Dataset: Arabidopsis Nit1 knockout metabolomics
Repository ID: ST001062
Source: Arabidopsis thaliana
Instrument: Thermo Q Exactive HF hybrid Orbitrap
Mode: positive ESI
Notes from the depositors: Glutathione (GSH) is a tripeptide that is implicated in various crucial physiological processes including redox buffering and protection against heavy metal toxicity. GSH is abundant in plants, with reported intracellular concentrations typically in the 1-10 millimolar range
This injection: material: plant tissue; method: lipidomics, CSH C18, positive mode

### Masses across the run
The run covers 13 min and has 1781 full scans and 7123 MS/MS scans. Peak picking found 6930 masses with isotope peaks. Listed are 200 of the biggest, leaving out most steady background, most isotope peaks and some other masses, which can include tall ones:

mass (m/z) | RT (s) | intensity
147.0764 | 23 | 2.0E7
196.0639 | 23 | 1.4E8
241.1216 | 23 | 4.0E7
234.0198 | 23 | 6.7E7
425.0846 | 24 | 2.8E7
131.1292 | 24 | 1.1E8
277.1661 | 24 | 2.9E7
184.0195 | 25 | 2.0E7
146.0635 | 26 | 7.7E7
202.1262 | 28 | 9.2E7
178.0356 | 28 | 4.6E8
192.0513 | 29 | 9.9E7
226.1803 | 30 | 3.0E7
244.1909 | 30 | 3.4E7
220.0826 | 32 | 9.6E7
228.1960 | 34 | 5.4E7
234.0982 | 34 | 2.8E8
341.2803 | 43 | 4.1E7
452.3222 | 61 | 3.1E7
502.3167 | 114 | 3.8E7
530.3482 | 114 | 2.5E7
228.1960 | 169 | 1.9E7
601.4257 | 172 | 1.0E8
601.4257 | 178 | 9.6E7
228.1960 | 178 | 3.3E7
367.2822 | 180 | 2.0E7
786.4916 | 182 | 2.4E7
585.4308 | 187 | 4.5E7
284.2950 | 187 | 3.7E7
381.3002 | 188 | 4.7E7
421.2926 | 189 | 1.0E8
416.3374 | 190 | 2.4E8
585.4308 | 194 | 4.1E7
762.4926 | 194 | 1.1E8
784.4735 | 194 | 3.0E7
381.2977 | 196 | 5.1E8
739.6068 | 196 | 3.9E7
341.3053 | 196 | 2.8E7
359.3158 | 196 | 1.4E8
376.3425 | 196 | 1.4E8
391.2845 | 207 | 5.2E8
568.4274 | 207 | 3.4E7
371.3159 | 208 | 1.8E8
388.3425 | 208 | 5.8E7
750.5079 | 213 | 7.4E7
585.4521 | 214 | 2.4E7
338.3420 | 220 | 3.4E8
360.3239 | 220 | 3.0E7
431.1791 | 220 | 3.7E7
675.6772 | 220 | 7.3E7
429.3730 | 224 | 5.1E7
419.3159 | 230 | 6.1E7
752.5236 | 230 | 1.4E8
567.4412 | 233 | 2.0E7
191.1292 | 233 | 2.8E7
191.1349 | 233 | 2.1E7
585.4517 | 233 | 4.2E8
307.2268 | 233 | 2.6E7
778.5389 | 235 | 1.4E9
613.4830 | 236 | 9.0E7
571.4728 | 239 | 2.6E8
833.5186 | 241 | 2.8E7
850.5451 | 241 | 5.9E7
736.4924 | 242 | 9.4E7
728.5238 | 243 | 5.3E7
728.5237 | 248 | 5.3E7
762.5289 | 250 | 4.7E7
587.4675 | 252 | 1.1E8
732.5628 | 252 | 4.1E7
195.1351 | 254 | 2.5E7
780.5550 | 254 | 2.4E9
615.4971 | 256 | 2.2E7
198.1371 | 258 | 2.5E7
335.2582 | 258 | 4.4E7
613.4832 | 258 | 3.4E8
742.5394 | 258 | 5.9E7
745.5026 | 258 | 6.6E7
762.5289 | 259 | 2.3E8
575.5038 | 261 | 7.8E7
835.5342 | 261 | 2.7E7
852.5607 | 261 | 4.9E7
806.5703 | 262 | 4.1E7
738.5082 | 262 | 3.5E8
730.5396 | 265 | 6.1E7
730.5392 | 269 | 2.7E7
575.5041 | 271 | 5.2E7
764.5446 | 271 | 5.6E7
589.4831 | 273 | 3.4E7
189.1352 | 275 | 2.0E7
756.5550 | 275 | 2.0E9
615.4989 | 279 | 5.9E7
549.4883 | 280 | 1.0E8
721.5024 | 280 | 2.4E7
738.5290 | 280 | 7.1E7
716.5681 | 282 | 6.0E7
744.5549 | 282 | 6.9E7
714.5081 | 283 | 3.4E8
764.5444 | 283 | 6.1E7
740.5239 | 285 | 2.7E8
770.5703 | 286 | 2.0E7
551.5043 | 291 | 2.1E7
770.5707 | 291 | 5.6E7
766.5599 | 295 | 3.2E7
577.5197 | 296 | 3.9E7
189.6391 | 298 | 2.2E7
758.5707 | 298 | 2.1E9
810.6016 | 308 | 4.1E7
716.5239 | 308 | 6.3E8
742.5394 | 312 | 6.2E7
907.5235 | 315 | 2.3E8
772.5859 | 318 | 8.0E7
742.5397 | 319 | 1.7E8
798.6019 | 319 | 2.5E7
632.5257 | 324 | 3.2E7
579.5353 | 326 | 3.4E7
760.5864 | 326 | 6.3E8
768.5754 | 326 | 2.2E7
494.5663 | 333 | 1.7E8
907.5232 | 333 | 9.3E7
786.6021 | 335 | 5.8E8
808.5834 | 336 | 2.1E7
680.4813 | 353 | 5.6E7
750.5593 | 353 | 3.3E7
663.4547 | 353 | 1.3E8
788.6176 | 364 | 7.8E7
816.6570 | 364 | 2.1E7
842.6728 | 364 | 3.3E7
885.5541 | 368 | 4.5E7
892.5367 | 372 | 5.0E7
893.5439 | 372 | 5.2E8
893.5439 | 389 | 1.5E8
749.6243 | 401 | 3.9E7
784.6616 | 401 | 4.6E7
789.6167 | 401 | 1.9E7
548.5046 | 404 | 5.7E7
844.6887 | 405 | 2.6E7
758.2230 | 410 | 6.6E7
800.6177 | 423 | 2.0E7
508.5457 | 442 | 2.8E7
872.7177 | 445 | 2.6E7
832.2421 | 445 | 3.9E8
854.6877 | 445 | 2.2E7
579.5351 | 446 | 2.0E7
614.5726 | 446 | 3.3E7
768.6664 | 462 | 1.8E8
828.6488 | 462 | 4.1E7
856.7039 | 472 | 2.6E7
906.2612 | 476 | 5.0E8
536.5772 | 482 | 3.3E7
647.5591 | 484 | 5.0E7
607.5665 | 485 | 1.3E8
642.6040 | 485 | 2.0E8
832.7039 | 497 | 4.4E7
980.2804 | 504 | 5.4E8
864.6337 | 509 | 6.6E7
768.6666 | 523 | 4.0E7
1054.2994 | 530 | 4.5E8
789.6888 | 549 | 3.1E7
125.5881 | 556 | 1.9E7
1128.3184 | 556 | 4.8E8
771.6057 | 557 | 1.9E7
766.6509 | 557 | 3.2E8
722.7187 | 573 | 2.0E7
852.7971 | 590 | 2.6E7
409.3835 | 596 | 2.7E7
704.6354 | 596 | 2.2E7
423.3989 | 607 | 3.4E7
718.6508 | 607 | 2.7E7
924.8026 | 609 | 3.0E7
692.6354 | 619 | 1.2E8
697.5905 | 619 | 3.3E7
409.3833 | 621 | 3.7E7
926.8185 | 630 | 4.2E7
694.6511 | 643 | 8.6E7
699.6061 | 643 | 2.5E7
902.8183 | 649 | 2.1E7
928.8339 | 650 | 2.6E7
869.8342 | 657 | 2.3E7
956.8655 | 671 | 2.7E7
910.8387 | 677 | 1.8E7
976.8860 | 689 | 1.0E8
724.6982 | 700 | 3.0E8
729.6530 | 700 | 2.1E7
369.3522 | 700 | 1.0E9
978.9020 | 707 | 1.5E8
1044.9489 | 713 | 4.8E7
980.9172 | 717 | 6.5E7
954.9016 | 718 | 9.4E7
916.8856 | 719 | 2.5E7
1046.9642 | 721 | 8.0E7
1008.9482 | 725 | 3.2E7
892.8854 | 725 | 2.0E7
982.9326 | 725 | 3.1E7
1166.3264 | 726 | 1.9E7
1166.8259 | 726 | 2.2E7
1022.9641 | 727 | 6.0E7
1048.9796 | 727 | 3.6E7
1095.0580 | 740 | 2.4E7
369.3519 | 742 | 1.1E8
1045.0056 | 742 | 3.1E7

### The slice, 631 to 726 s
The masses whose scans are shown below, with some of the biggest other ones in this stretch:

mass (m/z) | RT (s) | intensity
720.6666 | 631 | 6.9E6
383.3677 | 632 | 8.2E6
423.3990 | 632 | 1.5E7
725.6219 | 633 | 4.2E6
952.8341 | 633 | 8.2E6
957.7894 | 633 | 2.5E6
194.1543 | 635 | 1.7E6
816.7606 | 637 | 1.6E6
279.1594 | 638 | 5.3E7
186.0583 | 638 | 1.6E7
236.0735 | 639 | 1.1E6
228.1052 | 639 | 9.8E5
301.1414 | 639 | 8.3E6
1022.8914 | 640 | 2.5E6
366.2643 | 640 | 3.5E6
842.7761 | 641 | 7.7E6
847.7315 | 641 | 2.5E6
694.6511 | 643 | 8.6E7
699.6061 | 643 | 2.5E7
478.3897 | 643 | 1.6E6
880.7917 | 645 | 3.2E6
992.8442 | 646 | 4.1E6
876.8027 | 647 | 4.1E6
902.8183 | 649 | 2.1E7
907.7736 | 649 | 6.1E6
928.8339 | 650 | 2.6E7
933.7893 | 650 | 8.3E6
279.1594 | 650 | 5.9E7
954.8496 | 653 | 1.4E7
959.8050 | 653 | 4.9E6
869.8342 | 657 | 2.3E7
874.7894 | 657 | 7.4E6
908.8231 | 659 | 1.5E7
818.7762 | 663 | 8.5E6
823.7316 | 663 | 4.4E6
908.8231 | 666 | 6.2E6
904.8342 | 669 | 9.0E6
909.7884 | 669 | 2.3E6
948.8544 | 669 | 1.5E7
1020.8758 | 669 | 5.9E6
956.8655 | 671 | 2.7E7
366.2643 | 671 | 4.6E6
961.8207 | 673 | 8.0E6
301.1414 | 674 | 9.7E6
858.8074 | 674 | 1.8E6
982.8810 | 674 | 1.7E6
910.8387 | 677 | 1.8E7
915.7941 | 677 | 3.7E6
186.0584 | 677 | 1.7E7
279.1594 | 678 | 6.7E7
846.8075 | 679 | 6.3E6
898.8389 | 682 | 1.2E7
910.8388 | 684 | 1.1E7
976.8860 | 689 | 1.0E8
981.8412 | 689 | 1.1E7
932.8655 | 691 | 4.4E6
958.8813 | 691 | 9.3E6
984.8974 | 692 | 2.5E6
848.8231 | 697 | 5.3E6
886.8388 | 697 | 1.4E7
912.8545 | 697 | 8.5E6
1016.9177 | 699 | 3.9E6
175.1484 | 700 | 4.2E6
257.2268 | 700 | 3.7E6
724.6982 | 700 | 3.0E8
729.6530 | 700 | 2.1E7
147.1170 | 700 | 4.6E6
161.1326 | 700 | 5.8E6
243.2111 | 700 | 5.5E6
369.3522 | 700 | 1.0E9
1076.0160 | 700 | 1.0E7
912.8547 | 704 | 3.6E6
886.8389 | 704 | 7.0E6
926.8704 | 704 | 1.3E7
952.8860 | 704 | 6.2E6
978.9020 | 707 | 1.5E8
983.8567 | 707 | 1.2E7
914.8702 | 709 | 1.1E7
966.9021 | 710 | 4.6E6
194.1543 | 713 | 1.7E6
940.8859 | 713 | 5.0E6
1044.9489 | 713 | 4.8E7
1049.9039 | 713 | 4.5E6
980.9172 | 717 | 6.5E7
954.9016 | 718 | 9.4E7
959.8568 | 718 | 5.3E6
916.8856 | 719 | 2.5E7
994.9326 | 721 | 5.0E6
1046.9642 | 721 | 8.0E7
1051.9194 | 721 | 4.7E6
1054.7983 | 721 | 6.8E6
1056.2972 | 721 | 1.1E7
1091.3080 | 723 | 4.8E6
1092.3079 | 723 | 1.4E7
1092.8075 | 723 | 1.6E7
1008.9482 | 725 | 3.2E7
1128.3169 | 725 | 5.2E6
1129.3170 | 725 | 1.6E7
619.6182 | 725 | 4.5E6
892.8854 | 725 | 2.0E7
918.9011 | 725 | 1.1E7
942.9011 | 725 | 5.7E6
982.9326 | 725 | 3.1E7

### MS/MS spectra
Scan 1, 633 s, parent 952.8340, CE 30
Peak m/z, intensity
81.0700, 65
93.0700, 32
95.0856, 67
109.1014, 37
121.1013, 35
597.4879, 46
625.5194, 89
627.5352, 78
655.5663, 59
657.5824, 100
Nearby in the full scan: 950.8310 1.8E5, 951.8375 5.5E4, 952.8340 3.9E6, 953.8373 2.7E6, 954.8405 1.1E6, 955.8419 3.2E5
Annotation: Lipid: TG 58:6 (C61H106O6, [M+NH4]+).
Peaks: 657.5824 C43H77O4+; 655.5663 C43H75O4+; 627.5352 C41H71O4+; 625.5194 C41H69O4+; 597.4879 C39H65O4+; 109.1014 C8H13+; 95.0856 C7H11+; 93.0700 C7H9+; 81.0700 C6H9+

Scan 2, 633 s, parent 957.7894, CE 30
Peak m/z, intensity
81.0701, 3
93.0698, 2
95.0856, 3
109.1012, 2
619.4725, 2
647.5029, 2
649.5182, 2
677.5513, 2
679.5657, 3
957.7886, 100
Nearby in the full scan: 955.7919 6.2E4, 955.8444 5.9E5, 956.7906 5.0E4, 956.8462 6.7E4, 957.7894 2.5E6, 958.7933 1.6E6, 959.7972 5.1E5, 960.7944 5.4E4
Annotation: Comes out with scan 1, and the two masses fit one molecule, C61H106O6, as [M+NH4]+ there and [M+Na]+ here. That would make the ion C61H106NaO6+.
Peaks: 957.7886 C61H106NaO6+ precursor; 677.5513 C45H73O4+; 619.4725 C41H63O4+; 109.1012 C8H13+; 95.0856 C7H11+; 93.0698 C7H9+; 81.0701 C6H9+

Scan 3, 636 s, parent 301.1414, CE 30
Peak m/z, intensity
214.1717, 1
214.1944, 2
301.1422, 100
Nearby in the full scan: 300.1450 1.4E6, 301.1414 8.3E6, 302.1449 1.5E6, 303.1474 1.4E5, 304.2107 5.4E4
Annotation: Best ion formula, uncertain: C16H22NaO4+. A better scan would help confirm this.

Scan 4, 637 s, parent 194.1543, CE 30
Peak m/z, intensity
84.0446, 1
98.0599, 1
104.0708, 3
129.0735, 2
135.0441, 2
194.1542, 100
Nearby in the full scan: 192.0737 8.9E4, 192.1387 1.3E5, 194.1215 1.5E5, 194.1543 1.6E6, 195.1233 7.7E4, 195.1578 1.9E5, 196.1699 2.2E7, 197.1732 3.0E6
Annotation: Best ion formula, uncertain: C12H20NO+. The call may need more than this one scan.

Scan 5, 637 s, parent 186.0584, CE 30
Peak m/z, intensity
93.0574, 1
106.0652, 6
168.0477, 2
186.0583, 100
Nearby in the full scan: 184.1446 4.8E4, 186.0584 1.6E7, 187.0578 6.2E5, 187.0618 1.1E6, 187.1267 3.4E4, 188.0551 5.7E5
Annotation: Best ion formula, uncertain: C8H12NO2S+. The call may need more than this one scan. (p = 0.82).
Peaks: 186.0583 C8H12NO2S+ precursor; 168.0477 C8H10NOS+ (loss of H2O); 106.0652 C7H8N+ (loss of CH4O2S); 93.0574 C6H7N+•

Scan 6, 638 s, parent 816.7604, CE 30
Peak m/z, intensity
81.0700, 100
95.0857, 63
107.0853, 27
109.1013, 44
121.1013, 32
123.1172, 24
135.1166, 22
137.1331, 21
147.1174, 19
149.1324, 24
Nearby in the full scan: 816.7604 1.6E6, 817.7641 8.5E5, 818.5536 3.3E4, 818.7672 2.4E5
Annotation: Low-mass fragments fit 149.1324 C11H17+, 147.1174 C11H15+, 135.1166 C10H15+, 123.1172 C9H15+, 109.1013 C8H13+, 107.0853 C8H11+, 95.0857 C7H11+, 81.0700 C6H9+. No confident formula. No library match.

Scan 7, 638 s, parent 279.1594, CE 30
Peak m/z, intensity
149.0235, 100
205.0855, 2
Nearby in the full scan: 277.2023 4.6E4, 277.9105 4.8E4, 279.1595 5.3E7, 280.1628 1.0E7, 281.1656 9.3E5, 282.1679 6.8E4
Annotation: [M+H]+ of C16H22O4; a weak lead is Dibutyl phthalate, CCCCOC(=O)c1ccccc1C(=O)OCCCC or something close to it. (p = 0.59). Likely class: Benzene and substituted derivatives.
Candidates for C16H22O4 [M+H]+, with the chance of each: 44% Dibutyl phthalate, CCCCOC(=O)c1ccccc1C(=O)OCCCC; 6% Diisobutyl phthalate, CC(C)COC(=O)c1ccccc1C(=O)OCC(C)C; 5% Octyl hydrogen phthalate, CCCCCCCCOC(=O)c1ccccc1C(=O)O; 45% something else
Peaks: 149.0235 C8H5O3+ (loss of C8H18O)

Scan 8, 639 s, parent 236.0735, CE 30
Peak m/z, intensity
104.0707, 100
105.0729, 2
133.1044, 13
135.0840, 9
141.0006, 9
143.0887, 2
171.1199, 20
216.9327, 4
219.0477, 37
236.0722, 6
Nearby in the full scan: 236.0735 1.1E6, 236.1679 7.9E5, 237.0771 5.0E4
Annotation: Best ion formula, uncertain: C12H14NO2S+. This ion alone may not settle the call. (p = 0.53).
Peaks: 236.0722 C12H14NO2S+ precursor; 219.0477 C12H11O2S+ (loss of NH3); 141.0006 C6H5O2S+ (loss of C6H9N)

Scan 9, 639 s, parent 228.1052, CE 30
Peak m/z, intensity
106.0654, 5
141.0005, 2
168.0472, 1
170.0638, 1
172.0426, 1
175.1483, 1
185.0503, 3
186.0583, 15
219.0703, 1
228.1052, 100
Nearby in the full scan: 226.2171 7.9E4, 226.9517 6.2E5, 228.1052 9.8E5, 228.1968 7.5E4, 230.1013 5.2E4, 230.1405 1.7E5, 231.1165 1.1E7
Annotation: Mass differences fit C3H6 to 186.0583. Candidate ion formulas, none certain: C11H18NO2S+ 0.76. Top candidate: [M+H]+ of C11H17NO2S. Assuming C11H18NO2S+: fragments: 186.0583 C8H12NO2S+, 172.0426 C7H10NO2S+, 170.0638 C8H12NOS+, 168.0472 C8H10NOS+, 141.0005 C6H5O2S+, 106.0654 C7H8N+. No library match.

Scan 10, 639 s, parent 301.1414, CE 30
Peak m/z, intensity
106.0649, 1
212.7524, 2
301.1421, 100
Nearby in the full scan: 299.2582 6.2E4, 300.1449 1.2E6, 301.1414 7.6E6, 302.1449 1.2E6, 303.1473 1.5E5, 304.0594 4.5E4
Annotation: Best ion formula, uncertain: C16H22NaO4+. A better scan would help confirm this.

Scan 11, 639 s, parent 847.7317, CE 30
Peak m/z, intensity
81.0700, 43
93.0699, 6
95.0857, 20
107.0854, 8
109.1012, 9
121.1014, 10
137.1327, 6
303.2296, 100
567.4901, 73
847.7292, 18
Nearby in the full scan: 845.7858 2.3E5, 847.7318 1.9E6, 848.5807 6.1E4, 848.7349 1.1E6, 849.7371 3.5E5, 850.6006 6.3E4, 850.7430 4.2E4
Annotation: Low-mass fragments fit 137.1327 C10H17+, 109.1012 C8H13+, 107.0854 C8H11+, 95.0857 C7H11+, 93.0699 C7H9+, 81.0700 C6H9+. No confident formula. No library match.

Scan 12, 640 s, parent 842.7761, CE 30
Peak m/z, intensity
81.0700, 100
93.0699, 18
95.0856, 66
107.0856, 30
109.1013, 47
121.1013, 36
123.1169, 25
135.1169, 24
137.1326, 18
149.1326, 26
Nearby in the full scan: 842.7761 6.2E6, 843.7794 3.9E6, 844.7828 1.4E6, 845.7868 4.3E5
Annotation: Best ion formula, uncertain: C58H100NO2+. (p = 0.58).
Peaks: 149.1326 C11H17+; 137.1326 C10H17+; 135.1169 C10H15+; 123.1169 C9H15+; 109.1013 C8H13+; 107.0856 C8H11+; 95.0856 C7H11+; 93.0699 C7H9+; 81.0700 C6H9+

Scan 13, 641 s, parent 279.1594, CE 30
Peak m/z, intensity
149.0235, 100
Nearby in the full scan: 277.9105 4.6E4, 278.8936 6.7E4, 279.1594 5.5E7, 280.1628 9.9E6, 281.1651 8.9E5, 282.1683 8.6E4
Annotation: [M+H]+ of C16H22O4; a weak lead is Dibutyl phthalate, CCCCOC(=O)c1ccccc1C(=O)OCCCC or something close to it. (p = 0.57). Likely class: Benzene and substituted derivatives.
Candidates for C16H22O4 [M+H]+, with the chance of each: 44% Dibutyl phthalate, CCCCOC(=O)c1ccccc1C(=O)OCCCC; 5% Diisobutyl phthalate, CC(C)COC(=O)c1ccccc1C(=O)OCC(C)C; 5% Octyl hydrogen phthalate, CCCCCCCCOC(=O)c1ccccc1C(=O)O; 46% something else
Peaks: 149.0235 C8H5O3+ (loss of C8H18O)

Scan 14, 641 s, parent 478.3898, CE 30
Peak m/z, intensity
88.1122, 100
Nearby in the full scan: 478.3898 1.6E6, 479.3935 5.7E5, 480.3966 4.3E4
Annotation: Best ion formula, uncertain: C29H52NO4+. (p = 0.81). Likely class: Steroids and steroid derivatives.
Peaks: 88.1122 C5H14N+

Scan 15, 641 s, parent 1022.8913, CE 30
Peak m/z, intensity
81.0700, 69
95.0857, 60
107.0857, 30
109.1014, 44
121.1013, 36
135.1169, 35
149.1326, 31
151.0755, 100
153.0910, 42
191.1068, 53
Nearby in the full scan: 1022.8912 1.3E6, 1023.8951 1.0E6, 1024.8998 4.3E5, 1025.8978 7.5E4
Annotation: Low-mass fragments fit 151.0755 C9H11O2+, 149.1326 C11H17+, 135.1169 C10H15+, 109.1014 C8H13+, 107.0857 C8H11+, 95.0857 C7H11+, 81.0700 C6H9+. No confident formula. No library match.

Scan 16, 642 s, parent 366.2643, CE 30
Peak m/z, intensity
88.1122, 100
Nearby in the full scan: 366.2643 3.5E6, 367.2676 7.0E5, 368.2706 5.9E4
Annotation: Best ion formula, uncertain: C21H36NO4+. (p = 0.81).
Peaks: 88.1122 C5H14N+

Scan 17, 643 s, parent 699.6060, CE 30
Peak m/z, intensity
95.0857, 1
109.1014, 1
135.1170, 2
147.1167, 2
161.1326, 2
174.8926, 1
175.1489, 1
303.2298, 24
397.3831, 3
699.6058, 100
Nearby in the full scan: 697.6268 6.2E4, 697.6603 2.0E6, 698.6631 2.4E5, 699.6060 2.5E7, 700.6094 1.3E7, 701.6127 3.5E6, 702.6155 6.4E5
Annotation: [M+Na]+ of C47H80O2; probably SE 29:1/18:2, CCCCCC=CCC=CCCCCCCCC(=O)OC1CCC2(C)C(=CCC3C2CCC2(C)C(C(C)CCC(CC)C(C)C)CCC32)C1 or a near isomer. (p = 0.80). Likely class: Steroids and steroid derivatives.
Peaks: 699.6058 C47H80NaO2+ precursor; 397.3831 C29H49+; 303.2298 C18H32NaO2+; 161.1326 C12H17+; 147.1167 C11H15+; 135.1170 C10H15+; 109.1014 C8H13+; 95.0857 C7H11+

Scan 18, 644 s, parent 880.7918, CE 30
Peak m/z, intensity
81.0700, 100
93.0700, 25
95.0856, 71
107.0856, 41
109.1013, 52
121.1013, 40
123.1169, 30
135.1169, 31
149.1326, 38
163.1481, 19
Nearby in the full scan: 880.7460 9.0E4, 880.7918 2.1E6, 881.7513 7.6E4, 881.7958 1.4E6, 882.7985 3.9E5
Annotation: Low-mass fragments fit 163.1481 C12H19+, 149.1326 C11H17+, 135.1169 C10H15+, 123.1169 C9H15+, 109.1013 C8H13+, 107.0856 C8H11+, 95.0856 C7H11+, 93.0700 C7H9+, 81.0700 C6H9+. No confident formula. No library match.

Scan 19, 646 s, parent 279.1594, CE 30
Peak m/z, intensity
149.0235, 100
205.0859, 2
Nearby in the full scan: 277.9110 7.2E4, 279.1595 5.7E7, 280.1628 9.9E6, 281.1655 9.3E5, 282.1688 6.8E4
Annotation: [M+H]+ of C16H22O4; a weak lead is Dibutyl phthalate, CCCCOC(=O)c1ccccc1C(=O)OCCCC or something close to it. (p = 0.57). Likely class: Benzene and substituted derivatives.
Candidates for C16H22O4 [M+H]+, with the chance of each: 44% Dibutyl phthalate, CCCCOC(=O)c1ccccc1C(=O)OCCCC; 6% Diisobutyl phthalate, CC(C)COC(=O)c1ccccc1C(=O)OCC(C)C; 5% Octyl hydrogen phthalate, CCCCCCCCOC(=O)c1ccccc1C(=O)O; 45% something else
Peaks: 149.0235 C8H5O3+ (loss of C8H18O)

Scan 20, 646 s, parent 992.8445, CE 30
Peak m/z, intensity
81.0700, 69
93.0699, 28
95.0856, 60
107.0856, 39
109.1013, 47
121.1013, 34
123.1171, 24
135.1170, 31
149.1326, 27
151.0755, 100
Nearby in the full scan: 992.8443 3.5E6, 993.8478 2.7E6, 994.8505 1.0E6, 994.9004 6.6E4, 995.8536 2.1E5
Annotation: Low-mass fragments fit 151.0755 C9H11O2+, 149.1326 C11H17+, 135.1170 C10H15+, 123.1171 C9H15+, 109.1013 C8H13+, 107.0856 C8H11+, 95.0856 C7H11+, 93.0699 C7H9+, 81.0700 C6H9+. No confident formula. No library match.

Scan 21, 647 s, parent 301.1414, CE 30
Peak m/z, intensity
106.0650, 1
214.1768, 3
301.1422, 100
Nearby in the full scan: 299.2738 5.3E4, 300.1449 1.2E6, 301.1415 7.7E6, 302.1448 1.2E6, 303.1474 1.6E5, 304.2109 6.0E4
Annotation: Best ion formula, uncertain: C16H22NaO4+. A better scan would help confirm this.

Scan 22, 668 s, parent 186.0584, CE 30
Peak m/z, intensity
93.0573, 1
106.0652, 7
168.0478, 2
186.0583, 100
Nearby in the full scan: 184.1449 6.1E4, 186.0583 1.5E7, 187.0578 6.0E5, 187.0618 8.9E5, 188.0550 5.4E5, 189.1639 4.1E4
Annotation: Best ion formula, uncertain: C8H12NO2S+. The call may need more than this one scan. (p = 0.82).
Peaks: 186.0583 C8H12NO2S+ precursor; 168.0478 C8H10NOS+ (loss of H2O); 106.0652 C7H8N+ (loss of CH4O2S); 93.0573 C6H7N+•

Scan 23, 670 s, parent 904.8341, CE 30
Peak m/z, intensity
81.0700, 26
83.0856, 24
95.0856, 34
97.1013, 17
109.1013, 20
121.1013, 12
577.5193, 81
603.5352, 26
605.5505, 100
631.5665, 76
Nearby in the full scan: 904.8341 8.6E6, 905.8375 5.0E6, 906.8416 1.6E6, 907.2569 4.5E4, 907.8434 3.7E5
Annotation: Level 3: TG 54:2 | C57H106O6 | [M+NH4]+.
Peaks: 631.5665 C41H75O4+; 605.5505 C39H73O4+; 603.5352 C39H71O4+; 577.5193 C37H69O4+; 109.1013 C8H13+; 97.1013 C7H13+; 95.0856 C7H11+; 83.0856 C6H11+; 81.0700 C6H9+

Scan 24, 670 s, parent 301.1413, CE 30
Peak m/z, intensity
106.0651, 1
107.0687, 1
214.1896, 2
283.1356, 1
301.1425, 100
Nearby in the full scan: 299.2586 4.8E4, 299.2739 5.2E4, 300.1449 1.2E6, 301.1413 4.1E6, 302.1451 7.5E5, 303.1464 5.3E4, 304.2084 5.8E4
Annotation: Best ion formula, uncertain: C16H22NaO4+. A better scan would help confirm this.

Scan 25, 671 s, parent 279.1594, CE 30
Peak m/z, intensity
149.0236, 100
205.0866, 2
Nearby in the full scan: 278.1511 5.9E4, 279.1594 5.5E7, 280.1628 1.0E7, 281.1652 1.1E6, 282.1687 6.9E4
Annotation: [M+H]+ of C16H22O4; a weak lead is Dibutyl phthalate, CCCCOC(=O)c1ccccc1C(=O)OCCCC or something close to it. (p = 0.59). Likely class: Benzene and substituted derivatives.
Candidates for C16H22O4 [M+H]+, with the chance of each: 44% Dibutyl phthalate, CCCCOC(=O)c1ccccc1C(=O)OCCCC; 7% Diisobutyl phthalate, CC(C)COC(=O)c1ccccc1C(=O)OCC(C)C; 5% Octyl hydrogen phthalate, CCCCCCCCOC(=O)c1ccccc1C(=O)O; 44% something else
Peaks: 149.0236 C8H5O3+ (loss of C8H18O)

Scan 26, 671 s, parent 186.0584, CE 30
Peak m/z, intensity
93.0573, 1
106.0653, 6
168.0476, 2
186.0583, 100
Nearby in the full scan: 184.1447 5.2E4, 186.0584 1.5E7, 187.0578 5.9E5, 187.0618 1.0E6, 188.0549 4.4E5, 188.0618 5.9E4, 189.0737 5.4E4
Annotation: Best ion formula, uncertain: C8H12NO2S+. The call may need more than this one scan. (p = 0.81).
Peaks: 186.0583 C8H12NO2S+ precursor; 168.0476 C8H10NOS+ (loss of H2O); 106.0653 C7H8N+ (loss of CH4O2S); 93.0573 C6H7N+•

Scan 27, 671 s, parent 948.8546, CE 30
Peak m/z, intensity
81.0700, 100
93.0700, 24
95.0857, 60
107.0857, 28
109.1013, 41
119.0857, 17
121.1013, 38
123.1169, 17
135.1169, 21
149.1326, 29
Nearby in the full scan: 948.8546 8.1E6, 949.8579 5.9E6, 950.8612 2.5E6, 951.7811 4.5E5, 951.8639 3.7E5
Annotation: Low-mass fragments fit 149.1326 C11H17+, 135.1169 C10H15+, 123.1169 C9H15+, 119.0857 C9H11+, 109.1013 C8H13+, 107.0857 C8H11+, 95.0857 C7H11+, 93.0700 C7H9+, 81.0700 C6H9+. No confident formula. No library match.

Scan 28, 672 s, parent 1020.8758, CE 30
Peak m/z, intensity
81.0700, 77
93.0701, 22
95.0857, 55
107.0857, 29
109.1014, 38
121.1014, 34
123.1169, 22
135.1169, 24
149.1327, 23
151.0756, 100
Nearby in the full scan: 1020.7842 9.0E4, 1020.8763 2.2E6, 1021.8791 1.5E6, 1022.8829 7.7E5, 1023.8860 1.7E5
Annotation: Low-mass fragments fit 151.0756 C9H11O2+, 149.1327 C11H17+, 135.1169 C10H15+, 123.1169 C9H15+, 109.1014 C8H13+, 107.0857 C8H11+, 95.0857 C7H11+, 93.0701 C7H9+, 81.0700 C6H9+. No confident formula. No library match.

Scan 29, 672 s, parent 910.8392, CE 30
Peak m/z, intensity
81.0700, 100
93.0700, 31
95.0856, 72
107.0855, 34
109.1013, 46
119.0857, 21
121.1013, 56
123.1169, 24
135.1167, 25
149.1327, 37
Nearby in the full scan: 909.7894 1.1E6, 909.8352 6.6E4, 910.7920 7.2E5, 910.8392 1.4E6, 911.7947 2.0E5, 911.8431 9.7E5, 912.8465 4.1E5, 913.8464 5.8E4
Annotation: Low-mass fragments fit 149.1327 C11H17+, 135.1167 C10H15+, 123.1169 C9H15+, 119.0857 C9H11+, 109.1013 C8H13+, 107.0855 C8H11+, 95.0856 C7H11+, 93.0700 C7H9+, 81.0700 C6H9+. No confident formula. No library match.

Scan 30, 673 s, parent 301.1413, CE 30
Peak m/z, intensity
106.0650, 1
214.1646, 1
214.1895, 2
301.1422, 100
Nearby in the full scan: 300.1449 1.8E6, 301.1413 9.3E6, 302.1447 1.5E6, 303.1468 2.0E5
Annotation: Best ion formula, uncertain: C16H22NaO4+. A better scan would help confirm this.

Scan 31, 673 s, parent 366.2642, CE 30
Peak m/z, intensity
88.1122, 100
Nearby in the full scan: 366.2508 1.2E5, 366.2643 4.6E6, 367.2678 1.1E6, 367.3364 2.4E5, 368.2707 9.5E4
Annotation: Best ion formula, uncertain: C21H36NO4+. (p = 0.81).
Peaks: 88.1122 C5H14N+

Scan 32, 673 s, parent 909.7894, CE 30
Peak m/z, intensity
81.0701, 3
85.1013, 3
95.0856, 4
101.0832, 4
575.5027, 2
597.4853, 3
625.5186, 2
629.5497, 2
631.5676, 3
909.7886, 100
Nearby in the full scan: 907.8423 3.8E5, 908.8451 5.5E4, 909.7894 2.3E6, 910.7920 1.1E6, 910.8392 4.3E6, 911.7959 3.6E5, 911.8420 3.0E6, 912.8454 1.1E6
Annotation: Elutes with scan 23, and the two masses fit one molecule, C57H106O6, as [M+NH4]+ there and [M+Na]+ here. So this ion is probably C57H106NaO6+.
Peaks: 909.7886 C57H106NaO6+ precursor; 631.5676 C41H75O4+; 625.5186 C39H70NaO4+; 597.4853 C37H66NaO4+; 95.0856 C7H11+; 85.1013 C6H13+; 81.0701 C6H9+

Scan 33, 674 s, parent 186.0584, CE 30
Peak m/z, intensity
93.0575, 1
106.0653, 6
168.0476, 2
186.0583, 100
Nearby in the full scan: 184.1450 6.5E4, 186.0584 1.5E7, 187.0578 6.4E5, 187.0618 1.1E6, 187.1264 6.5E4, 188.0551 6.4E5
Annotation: Best ion formula, uncertain: C8H12NO2S+. The call may need more than this one scan. (p = 0.82).
Peaks: 186.0583 C8H12NO2S+ precursor; 168.0476 C8H10NOS+ (loss of H2O); 106.0653 C7H8N+ (loss of CH4O2S); 93.0575 C6H7N+•

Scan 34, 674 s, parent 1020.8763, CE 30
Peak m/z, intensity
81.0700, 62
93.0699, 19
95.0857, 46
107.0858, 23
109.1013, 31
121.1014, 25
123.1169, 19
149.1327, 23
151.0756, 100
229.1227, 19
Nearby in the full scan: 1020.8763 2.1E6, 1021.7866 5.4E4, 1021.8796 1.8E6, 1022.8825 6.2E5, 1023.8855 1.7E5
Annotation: Low-mass fragments fit 151.0756 C9H11O2+, 149.1327 C11H17+, 123.1169 C9H15+, 109.1013 C8H13+, 107.0858 C8H11+, 95.0857 C7H11+, 93.0699 C7H9+, 81.0700 C6H9+. No confident formula. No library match.

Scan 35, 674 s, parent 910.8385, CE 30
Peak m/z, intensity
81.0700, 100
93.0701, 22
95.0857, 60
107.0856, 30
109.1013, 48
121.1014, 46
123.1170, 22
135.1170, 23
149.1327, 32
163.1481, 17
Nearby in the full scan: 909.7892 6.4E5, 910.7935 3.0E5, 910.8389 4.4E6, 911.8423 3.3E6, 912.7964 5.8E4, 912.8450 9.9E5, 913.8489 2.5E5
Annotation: Low-mass fragments fit 163.1481 C12H19+, 149.1327 C11H17+, 135.1170 C10H15+, 123.1170 C9H15+, 109.1013 C8H13+, 107.0856 C8H11+, 95.0857 C7H11+, 93.0701 C7H9+, 81.0700 C6H9+. No confident formula. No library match.

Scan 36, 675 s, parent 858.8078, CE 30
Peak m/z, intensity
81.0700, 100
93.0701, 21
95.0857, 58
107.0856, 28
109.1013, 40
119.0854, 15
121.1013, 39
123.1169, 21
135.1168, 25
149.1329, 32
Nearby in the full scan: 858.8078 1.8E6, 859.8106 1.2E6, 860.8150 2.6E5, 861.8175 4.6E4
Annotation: Low-mass fragments fit 149.1329 C11H17+, 135.1168 C10H15+, 123.1169 C9H15+, 119.0854 C9H11+, 109.1013 C8H13+, 107.0856 C8H11+, 95.0857 C7H11+, 93.0701 C7H9+, 81.0700 C6H9+. No confident formula. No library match.

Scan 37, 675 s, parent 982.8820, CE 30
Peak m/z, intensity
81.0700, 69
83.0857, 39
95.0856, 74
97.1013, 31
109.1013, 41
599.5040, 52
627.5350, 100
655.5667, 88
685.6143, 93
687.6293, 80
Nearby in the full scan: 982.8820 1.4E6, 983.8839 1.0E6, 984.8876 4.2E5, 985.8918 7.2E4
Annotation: Lipid: TG 60:5 (C63H112O6, [M+NH4]+).
Peaks: 687.6293 C45H83O4+; 685.6143 C45H81O4+; 655.5667 C43H75O4+; 627.5350 C41H71O4+; 599.5040 C39H67O4+; 109.1013 C8H13+; 97.1013 C7H13+; 95.0856 C7H11+; 83.0857 C6H11+; 81.0700 C6H9+

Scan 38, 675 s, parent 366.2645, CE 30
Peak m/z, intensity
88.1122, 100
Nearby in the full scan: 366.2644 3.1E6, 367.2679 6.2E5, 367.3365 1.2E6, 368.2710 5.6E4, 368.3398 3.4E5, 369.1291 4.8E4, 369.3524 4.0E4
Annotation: Best ion formula, uncertain: C21H36NO4+. (p = 0.76).
Peaks: 88.1122 C5H14N+

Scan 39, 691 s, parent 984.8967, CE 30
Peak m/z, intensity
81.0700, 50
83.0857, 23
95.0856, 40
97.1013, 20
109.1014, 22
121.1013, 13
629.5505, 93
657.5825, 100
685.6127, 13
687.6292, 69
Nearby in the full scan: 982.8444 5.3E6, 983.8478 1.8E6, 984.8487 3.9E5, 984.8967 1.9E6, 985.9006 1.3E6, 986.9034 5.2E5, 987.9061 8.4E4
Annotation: [M+NH4]+ of TG 60:4, C63H114O6 (rule-based lipid annotation).
Peaks: 687.6292 C45H83O4+; 685.6127 C45H81O4+; 657.5825 C43H77O4+; 629.5505 C41H73O4+; 109.1014 C8H13+; 97.1013 C7H13+; 95.0856 C7H11+; 83.0857 C6H11+; 81.0700 C6H9+

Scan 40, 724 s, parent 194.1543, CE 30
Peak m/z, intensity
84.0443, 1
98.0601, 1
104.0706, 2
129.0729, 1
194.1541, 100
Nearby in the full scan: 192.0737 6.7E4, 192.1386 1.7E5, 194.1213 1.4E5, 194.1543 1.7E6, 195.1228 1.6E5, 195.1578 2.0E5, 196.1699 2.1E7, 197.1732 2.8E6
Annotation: Ion formula C12H20NO+; adduct and structure open. A better scan would help confirm this.

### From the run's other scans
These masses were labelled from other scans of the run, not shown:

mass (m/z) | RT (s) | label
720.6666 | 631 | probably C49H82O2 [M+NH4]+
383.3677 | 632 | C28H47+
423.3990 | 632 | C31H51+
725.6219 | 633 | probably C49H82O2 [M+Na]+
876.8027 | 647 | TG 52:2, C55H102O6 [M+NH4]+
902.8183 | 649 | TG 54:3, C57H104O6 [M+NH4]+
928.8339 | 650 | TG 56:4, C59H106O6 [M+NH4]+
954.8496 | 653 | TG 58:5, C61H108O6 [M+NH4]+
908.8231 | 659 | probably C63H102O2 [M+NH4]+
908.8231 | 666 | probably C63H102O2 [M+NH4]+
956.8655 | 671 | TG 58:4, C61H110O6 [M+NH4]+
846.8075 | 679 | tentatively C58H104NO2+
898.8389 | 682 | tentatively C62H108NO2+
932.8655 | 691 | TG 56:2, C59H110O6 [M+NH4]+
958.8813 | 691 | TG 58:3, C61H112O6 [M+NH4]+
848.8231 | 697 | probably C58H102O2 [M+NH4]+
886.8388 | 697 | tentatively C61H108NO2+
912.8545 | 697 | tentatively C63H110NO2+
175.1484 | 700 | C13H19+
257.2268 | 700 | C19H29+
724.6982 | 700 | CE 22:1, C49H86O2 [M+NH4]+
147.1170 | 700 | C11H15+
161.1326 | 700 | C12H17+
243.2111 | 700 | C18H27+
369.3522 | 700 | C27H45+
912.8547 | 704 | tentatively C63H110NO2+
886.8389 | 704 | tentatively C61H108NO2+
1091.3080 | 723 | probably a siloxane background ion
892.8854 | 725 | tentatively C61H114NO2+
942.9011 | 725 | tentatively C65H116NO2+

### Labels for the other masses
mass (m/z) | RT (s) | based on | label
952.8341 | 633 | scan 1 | TG 58:6, C61H106O6 [M+NH4]+
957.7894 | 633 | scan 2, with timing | probably [M+Na]+ of the molecule that gives 952.8341 (TG 58:6)
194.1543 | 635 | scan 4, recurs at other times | tentatively C12H20NO+ (perhaps background, or a peak's tail)
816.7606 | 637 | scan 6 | unassigned
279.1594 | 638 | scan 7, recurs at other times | tentatively Dibutyl phthalate or an isomer, C16H22O4 [M+H]+, usually a lab contaminant (perhaps background, or a peak's tail)
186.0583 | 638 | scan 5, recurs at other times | tentatively C8H12NO2S+ (perhaps background, or a peak's tail)
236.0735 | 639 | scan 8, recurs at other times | tentatively C12H14NO2S+ (perhaps background, or a peak's tail)
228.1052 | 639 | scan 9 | unassigned
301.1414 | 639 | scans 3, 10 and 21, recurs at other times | tentatively C16H22NaO4+ (perhaps background, or a peak's tail)
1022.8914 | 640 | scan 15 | unassigned
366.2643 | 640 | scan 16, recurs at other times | tentatively C21H36NO4+ (perhaps background, or a peak's tail)
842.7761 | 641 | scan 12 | tentatively C58H100NO2+
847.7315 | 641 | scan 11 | unassigned
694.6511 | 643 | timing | probably [M+NH4]+ of the molecule that gives 699.6061 (likely SE 29:1/18:2 or an isomer)
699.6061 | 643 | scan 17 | likely SE 29:1/18:2 or an isomer, C47H80O2 [M+Na]+
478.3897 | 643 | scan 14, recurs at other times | tentatively C29H52NO4+ (perhaps background, or a peak's tail)
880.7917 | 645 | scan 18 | unassigned
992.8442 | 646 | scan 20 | unassigned
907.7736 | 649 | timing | probably [M+Na]+ of the molecule that gives 902.8183 (TG 54:3)
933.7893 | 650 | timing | probably [M+Na]+ of the molecule that gives 928.8339 (TG 56:4)
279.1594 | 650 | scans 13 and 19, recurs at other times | tentatively Dibutyl phthalate or an isomer, C16H22O4 [M+H]+, usually a lab contaminant (perhaps background, or a peak's tail)
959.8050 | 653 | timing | probably [M+Na]+ of the molecule that gives 954.8496 (TG 58:5)
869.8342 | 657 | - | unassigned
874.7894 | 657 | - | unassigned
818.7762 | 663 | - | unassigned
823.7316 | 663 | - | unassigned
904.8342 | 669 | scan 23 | TG 54:2, C57H106O6 [M+NH4]+
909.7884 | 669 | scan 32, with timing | probably [M+Na]+ of the molecule that gives 904.8342 (TG 54:2)
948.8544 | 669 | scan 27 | unassigned
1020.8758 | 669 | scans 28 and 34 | unassigned
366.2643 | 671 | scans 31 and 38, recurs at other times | tentatively C21H36NO4+ (perhaps background, or a peak's tail)
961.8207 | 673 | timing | probably [M+Na]+ of the molecule that gives 956.8655 (TG 58:4)
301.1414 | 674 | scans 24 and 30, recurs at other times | tentatively C16H22NaO4+ (perhaps background, or a peak's tail)
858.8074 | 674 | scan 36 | unassigned
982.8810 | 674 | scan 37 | TG 60:5, C63H112O6 [M+NH4]+
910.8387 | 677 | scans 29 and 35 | unassigned
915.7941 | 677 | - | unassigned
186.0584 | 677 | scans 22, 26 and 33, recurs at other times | tentatively C8H12NO2S+ (perhaps background, or a peak's tail)
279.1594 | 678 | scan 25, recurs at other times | tentatively Dibutyl phthalate or an isomer, C16H22O4 [M+H]+, usually a lab contaminant (perhaps background, or a peak's tail)
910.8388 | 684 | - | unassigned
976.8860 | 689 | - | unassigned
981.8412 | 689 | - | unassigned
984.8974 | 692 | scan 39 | TG 60:4, C63H114O6 [M+NH4]+
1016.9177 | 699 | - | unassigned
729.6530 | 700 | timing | probably [M+Na]+ of the molecule that gives 724.6982 (CE 22:1)
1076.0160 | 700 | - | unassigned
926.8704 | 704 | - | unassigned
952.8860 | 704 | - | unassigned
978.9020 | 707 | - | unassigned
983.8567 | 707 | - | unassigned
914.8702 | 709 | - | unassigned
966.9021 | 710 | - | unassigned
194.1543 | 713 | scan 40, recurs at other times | probably C12H20NO+ (perhaps background, or a peak's tail)
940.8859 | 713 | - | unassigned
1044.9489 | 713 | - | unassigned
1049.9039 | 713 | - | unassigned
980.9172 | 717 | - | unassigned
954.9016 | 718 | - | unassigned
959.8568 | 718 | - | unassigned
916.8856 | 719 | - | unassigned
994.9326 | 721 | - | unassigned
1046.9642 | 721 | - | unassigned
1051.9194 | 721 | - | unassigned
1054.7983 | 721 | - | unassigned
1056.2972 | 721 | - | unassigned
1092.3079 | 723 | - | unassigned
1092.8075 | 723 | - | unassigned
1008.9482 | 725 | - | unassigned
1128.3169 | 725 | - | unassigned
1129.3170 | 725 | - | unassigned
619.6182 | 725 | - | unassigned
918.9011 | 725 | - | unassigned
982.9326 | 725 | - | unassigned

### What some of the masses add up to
- At 633 s, 2 masses probably come from one molecule, TG 58:6 (C61H106O6): 952.8341 [M+NH4]+ and 957.7894 [M+Na]+.
- At 643 s, 2 masses probably come from one molecule, likely SE 29:1/18:2 or an isomer (C47H80O2): 699.6061 [M+Na]+ and 694.6511 [M+NH4]+.
- At 649 s, 2 masses probably come from one molecule, TG 54:3 (C57H104O6): 902.8183 [M+NH4]+ and 907.7736 [M+Na]+.
- At 650 s, 2 masses probably come from one molecule, TG 56:4 (C59H106O6): 928.8339 [M+NH4]+ and 933.7893 [M+Na]+.
- At 653 s, 2 masses probably come from one molecule, TG 58:5 (C61H108O6): 954.8496 [M+NH4]+ and 959.8050 [M+Na]+.
- At 669 s, 2 masses probably come from one molecule, TG 54:2 (C57H106O6): 904.8342 [M+NH4]+ and 909.7884 [M+Na]+.
- At 671 s, 2 masses probably come from one molecule, TG 58:4 (C61H110O6): 956.8655 [M+NH4]+ and 961.8207 [M+Na]+.
- At 700 s, 2 masses probably come from one molecule, CE 22:1 (C49H86O2): 724.6982 [M+NH4]+ and 729.6530 [M+Na]+.